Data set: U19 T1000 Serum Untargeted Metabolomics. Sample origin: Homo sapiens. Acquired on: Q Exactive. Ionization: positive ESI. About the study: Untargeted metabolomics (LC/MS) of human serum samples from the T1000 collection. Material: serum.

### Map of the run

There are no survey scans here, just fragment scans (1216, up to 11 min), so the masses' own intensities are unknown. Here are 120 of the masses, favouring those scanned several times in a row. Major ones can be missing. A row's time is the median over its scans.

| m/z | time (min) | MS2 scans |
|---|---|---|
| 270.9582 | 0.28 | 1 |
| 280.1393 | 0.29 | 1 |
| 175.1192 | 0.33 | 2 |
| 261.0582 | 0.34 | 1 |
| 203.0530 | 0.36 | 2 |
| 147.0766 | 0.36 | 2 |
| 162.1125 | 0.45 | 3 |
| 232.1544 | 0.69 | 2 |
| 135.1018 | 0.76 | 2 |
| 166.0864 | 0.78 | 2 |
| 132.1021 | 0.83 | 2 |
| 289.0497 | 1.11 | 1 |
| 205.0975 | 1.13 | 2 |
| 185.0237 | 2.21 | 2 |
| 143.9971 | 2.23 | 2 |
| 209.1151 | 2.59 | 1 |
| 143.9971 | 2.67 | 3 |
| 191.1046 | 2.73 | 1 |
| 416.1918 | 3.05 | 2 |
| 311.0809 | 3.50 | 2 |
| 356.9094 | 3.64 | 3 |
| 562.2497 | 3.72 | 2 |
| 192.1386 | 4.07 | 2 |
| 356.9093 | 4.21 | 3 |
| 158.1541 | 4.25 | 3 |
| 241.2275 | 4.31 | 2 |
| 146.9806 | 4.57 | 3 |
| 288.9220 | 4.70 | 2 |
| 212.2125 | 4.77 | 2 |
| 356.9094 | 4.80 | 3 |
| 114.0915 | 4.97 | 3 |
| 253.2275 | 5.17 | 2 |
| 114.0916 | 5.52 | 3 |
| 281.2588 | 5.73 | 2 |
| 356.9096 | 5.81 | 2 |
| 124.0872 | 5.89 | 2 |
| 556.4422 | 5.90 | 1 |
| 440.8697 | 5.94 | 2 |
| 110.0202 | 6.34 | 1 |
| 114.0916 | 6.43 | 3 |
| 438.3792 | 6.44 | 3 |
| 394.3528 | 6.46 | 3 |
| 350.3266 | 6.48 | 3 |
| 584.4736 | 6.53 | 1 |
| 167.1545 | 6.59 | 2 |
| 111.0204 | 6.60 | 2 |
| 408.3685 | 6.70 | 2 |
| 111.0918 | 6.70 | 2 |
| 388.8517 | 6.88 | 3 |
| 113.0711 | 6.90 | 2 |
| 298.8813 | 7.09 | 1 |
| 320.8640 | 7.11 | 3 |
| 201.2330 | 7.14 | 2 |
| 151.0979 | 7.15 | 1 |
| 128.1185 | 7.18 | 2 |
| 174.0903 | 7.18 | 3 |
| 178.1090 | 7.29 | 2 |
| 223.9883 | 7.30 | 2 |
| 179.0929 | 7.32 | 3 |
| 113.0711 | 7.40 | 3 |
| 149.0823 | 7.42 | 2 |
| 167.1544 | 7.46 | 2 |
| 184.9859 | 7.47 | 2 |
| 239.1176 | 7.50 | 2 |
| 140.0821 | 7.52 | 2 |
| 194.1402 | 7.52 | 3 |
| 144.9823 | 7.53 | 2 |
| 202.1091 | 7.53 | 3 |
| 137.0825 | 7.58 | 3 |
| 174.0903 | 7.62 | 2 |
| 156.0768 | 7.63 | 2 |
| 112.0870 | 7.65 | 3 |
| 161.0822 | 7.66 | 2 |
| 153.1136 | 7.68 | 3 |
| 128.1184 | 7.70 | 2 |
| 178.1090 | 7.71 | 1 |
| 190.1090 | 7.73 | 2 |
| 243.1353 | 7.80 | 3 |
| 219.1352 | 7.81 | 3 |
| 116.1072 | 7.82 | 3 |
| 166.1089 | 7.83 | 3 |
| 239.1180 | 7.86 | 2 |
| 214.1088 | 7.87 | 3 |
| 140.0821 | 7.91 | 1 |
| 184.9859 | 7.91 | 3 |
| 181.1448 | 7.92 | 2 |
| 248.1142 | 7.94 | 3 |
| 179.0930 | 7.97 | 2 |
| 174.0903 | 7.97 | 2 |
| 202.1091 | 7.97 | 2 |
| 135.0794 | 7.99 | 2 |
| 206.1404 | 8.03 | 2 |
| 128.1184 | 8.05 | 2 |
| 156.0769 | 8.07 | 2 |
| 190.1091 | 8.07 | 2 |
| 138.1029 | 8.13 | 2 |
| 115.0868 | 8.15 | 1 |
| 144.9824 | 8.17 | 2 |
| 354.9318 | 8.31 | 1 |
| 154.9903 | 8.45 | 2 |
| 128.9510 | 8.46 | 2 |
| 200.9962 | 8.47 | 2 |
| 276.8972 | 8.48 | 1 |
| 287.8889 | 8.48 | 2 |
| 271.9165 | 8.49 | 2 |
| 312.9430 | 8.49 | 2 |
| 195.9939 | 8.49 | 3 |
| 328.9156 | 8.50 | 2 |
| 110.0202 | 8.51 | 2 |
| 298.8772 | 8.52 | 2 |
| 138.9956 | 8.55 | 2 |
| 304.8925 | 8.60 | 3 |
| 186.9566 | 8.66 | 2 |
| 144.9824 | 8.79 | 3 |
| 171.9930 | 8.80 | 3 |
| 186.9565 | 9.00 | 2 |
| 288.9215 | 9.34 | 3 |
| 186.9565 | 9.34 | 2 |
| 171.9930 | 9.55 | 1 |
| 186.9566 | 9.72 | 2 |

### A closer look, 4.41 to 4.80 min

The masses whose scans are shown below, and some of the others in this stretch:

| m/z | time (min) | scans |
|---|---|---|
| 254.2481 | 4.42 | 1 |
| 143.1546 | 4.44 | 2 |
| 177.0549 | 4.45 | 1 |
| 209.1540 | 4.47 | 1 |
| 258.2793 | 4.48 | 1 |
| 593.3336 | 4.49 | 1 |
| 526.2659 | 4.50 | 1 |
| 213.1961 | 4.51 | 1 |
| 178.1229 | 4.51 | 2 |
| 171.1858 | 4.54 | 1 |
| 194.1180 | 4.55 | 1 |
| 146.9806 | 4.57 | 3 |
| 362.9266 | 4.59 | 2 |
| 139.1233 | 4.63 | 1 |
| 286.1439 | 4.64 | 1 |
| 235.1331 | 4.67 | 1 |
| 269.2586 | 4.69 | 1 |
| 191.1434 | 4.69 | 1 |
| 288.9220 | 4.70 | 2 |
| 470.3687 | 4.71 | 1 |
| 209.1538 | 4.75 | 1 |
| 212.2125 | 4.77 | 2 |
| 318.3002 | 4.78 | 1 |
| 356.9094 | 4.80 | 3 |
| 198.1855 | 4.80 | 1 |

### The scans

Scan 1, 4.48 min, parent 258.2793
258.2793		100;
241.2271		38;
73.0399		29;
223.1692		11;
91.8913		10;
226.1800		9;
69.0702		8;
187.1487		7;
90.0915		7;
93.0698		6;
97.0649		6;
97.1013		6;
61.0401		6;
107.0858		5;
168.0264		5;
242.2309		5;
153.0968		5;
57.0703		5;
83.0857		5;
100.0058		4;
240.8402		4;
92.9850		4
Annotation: Ion formula probably C16H36NO+. A better scan would help confirm this.

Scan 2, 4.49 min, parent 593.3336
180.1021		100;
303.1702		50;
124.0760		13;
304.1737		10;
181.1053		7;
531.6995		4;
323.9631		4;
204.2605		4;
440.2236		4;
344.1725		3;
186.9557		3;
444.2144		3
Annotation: Tentatively Urobilinogen, CCC1=C(C)C(Cc2[nH]c(Cc3[nH]c(CC4NC(=O)C(C)=C4CC)c(C)c3CCC(=O)O)c(CCC(=O)O)c2C)NC1=O (C33H44N4O6, [M+H]+). Confidence 0.63. Class: Tetrapyrroles and derivatives.
Ranked candidates for C33H44N4O6 [M+H]+: Urobilinogen, CCC1=C(C)C(Cc2[nH]c(Cc3[nH]c(CC4NC(=O)C(C)=C4CC)c(C)c3CCC(=O)O)c(CCC(=O)O)c2C)NC1=O, p=0.63; CCC1=C(C)C(Cc2[nH]c(Cc3[nH]c(CC4NC(=O)C(CC)=C4C)c(C)c3CCC(=O)O)c(CCC(=O)O)c2C)NC1=O, p=0.06; not listed, p=0.31
Peaks: 124.0760 = C7H10NO+; 180.1021 = C10H14NO2+; 303.1702 = C17H23N2O3+

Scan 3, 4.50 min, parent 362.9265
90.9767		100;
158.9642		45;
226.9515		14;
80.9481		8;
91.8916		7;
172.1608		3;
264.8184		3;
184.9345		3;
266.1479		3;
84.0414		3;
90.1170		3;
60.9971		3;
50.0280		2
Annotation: Reads as salt cluster ion. Confidence 0.80.

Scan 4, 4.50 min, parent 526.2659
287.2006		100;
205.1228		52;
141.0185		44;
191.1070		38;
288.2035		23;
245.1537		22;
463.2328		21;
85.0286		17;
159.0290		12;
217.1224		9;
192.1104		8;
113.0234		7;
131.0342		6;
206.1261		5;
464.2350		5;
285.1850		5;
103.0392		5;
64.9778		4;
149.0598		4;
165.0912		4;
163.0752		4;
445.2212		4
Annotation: C26H40NO10+; most likely C26H36O10 as [M+NH4]+. No structure assigned. Confidence 0.87. Class: Prenol lipids.
Peaks: 85.0286 = C4H5O2+; 103.0392 = C4H7O3+; 113.0234 = C5H5O3+; 131.0342 = C5H7O4+; 141.0185 = C6H5O4+; 149.0598 = C9H9O2+; 159.0290 = C6H7O5+; 163.0752 = C10H11O2+; 165.0912 = C10H13O2+; 191.1070 = C12H15O2+; 205.1228 = C13H17O2+; 217.1224 = C14H17O2+; 245.1537 = C16H21O2+; 285.1850 = C19H25O2+; 287.2006 = C19H27O2+; 463.2328 = C25H35O8+ loss of CH5NO2

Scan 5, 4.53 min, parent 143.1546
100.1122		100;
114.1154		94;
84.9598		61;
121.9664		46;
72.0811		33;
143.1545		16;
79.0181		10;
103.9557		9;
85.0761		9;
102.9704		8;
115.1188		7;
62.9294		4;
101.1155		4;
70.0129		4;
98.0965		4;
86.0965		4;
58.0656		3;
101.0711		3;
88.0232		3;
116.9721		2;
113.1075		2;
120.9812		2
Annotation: C8H19N2+; most likely C8H18N2 as [M+H]+. No structure assigned. Confidence 0.74.
Peaks: 72.0811 = C4H10N+ loss of C4H9N; 85.0761 = C4H9N2+ loss of C4H10; 100.1122 = C6H14N+ loss of C2H5N; 143.1545 = C8H19N2+ (precursor)

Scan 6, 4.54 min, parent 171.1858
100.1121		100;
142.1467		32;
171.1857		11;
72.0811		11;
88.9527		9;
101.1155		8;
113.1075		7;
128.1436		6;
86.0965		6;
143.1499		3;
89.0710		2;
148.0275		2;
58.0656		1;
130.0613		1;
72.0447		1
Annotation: C10H23N2+; most likely C10H22N2 as [M+H]+. No structure assigned. Confidence 0.88.
Ranked candidates for C10H22N2 [M+H]+: N,N,N',N'-tetraethylethene-1,2-diamine, CCN(C=CN(CC)CC)CC, p=0.17; not listed, p=0.83
Peaks: 72.0811 = C4H10N+ loss of C6H13N; 86.0965 = C5H12N+ loss of C5H11N; 100.1121 = C6H14N+ loss of C4H9N; 113.1075 = C6H13N2+ loss of C4H10; 128.1436 = C8H18N+ loss of C2H5N; 171.1857 = C10H23N2+ (precursor)

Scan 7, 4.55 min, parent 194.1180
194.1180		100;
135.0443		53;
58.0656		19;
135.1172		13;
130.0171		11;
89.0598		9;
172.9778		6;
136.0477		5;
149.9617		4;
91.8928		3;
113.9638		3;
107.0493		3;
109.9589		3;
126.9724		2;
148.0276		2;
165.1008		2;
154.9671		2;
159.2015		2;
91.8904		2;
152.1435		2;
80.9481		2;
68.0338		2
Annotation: Ion formula probably C11H16NO2+. Confidence 0.62.
Ranked candidates: (3-carboxyphenyl)methyl-trimethylazanium, C[N+](C)(C)Cc1cccc(C(=O)O)c1 as [M]+, p=0.34; (4-carboxyphenyl)methyl-trimethylazanium, C[N+](C)(C)Cc1ccc(C(=O)O)cc1 as [M]+, p=0.12; 1,3-Benzodioxolylbutanamine, CCC(N)Cc1ccc2c(c1)OCO2 as [M+H]+, p=0.05; not listed, p=0.49
Peaks: 58.0656 = C3H8N+; 107.0493 = C7H7O+ loss of C4H9NO; 135.0443 = C8H7O2+ loss of C3H9N; 135.1172 = C10H15+ loss of CHNO2; 194.1180 = C11H16NO2+ (precursor)

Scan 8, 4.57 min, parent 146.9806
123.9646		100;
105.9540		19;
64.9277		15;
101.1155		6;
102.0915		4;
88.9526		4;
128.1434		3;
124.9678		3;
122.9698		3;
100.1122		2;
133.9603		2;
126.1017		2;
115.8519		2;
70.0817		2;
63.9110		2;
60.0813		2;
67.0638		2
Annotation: Reads as inorganic or metal-containing ion. Confidence 0.80.

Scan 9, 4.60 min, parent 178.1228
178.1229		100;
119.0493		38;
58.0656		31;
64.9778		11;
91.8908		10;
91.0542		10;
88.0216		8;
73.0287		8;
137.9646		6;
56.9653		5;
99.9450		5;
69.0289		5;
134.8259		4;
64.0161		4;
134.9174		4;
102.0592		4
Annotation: Composition C11H16NO+; not identified further. A better scan would help confirm this. Confidence 0.98.
Ranked candidates for C11H16NO [M]+: trimethyl(phenacyl)azanium, C[N+](C)(C)CC(=O)c1ccccc1, p=0.23; (2-formylphenyl)methyl-trimethylazanium, C[N+](C)(C)Cc1ccccc1C=O, p=0.18; (3-formylphenyl)methyl-trimethylazanium, C[N+](C)(C)Cc1cccc(C=O)c1, p=0.12; [(E)-2-(4-hydroxyphenyl)ethenyl]-trimethylazanium, C[N+](C)(C)C=Cc1ccc(O)cc1, p=0.11; (4-formylphenyl)methyl-trimethylazanium, C[N+](C)(C)Cc1ccc(C=O)cc1, p=0.04; not listed, p=0.32
Peaks: 58.0656 = C3H8N+; 91.0542 = C7H7+ loss of C4H9NO; 119.0493 = C8H7O+ loss of C3H9N; 178.1229 = C11H16NO+ (precursor)

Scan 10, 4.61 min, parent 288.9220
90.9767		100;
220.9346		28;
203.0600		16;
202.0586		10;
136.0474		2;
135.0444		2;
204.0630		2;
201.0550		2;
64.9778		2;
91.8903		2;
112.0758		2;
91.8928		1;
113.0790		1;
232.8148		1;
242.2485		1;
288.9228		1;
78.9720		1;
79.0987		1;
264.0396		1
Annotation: Reads as inorganic or metal-containing ion. Confidence 0.80.

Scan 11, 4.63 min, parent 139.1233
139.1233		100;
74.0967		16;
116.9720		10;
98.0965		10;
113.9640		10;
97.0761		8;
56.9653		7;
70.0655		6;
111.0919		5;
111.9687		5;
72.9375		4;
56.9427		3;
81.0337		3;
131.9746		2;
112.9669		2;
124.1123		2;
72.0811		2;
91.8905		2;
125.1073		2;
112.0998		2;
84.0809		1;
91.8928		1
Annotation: Ion formula probably C8H15N2+. The call may need more than this one scan.

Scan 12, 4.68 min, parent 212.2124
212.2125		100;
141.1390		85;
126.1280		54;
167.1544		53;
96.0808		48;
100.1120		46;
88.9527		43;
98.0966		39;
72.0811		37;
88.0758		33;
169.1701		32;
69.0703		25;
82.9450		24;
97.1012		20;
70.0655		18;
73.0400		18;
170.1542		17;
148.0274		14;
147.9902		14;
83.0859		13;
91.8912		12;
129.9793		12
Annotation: C12H26N3+; most likely C12H25N3 as [M+H]+. No structure assigned. Confidence 0.85.
Peaks: 69.0703 = C5H9+; 70.0655 = C4H8N+; 72.0811 = C4H10N+; 83.0859 = C6H11+; 96.0808 = C6H10N+; 97.1012 = C7H13+; 98.0966 = C6H12N+; 100.1120 = C6H14N+; 126.1280 = C8H16N+ loss of C4H10N2; 141.1390 = C8H17N2+ loss of C4H9N; 167.1544 = C10H19N2+ loss of C2H7N; 169.1701 = C10H21N2+ loss of C2H5N; 212.2125 = C12H26N3+ (precursor)

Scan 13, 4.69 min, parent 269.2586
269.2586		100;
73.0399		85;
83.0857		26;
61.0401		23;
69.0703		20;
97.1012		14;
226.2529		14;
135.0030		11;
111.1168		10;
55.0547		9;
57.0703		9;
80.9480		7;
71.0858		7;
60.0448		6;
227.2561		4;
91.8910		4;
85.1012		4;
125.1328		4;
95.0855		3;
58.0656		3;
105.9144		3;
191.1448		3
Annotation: C16H33N2O+; most likely C16H32N2O as [M+H]+. No structure assigned. Confidence 0.80.
Peaks: 55.0547 = C4H7+; 57.0703 = C4H9+; 60.0448 = C2H6NO+; 69.0703 = C5H9+; 71.0858 = C5H11+; 73.0399 = C2H5N2O+; 83.0857 = C6H11+; 85.1012 = C6H13+; 95.0855 = C7H11+; 97.1012 = C7H13+; 111.1168 = C8H15+; 125.1328 = C9H17+; 226.2529 = C15H32N+ loss of HNCO; 269.2586 = C16H33N2O+ (precursor)

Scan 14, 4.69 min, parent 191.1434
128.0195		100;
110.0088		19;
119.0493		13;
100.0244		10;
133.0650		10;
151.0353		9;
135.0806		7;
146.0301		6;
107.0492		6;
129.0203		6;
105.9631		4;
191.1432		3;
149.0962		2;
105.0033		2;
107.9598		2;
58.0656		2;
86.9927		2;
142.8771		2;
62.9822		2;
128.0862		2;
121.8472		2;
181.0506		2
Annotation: Ion formula probably C13H19O+. The call may need more than this one scan. Some main peaks are unassigned, so the spectrum may be mixed.

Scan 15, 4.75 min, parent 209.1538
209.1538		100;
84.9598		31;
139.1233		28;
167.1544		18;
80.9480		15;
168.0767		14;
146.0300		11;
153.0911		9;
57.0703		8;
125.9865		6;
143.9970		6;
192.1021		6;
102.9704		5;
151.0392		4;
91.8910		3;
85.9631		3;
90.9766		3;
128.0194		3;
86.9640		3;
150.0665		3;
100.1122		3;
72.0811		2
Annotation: Ion formula probably C13H21O2+. The call may need more than this one scan. Some main peaks are unassigned, so the spectrum may be mixed.

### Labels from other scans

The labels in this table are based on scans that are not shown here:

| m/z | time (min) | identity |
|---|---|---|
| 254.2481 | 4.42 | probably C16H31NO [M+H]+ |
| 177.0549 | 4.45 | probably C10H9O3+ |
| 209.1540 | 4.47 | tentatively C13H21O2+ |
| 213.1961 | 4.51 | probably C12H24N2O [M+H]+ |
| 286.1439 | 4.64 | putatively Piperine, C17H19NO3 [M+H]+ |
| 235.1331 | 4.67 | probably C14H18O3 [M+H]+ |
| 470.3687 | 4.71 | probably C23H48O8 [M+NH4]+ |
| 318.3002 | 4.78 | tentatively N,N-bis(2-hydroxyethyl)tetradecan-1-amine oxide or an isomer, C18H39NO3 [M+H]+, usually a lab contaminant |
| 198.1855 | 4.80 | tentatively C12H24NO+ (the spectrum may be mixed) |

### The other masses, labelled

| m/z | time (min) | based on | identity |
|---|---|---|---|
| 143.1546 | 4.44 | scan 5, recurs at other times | probably C8H18N2 [M+H]+ (perhaps background, or a peak's tail) |
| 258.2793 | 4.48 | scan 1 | tentatively C16H36NO+ |
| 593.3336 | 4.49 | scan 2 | tentatively Urobilinogen, C33H44N4O6 [M+H]+ |
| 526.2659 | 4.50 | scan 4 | probably C26H36O10 [M+NH4]+ |
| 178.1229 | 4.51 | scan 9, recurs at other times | probably C11H16NO+ (perhaps background, or a peak's tail) |
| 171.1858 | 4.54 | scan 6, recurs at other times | probably C10H22N2 [M+H]+ (perhaps background, or a peak's tail) |
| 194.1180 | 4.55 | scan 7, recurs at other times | tentatively C11H16NO2+ (perhaps background, or a peak's tail) |
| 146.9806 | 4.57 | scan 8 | probably an inorganic or metal-containing ion |
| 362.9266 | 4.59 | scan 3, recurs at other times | probably a salt cluster ion (perhaps background, or a peak's tail) |
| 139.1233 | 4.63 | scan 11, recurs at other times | tentatively C8H15N2+ (perhaps background, or a peak's tail) |
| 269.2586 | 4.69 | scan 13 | probably C16H32N2O [M+H]+ |
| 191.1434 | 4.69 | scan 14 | tentatively C13H19O+ (the spectrum may be mixed) |
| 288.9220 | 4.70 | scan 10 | probably an inorganic or metal-containing ion |
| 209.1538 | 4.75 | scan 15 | tentatively C13H21O2+ (the spectrum may be mixed) |
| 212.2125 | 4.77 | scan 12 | probably C12H25N3 [M+H]+ |
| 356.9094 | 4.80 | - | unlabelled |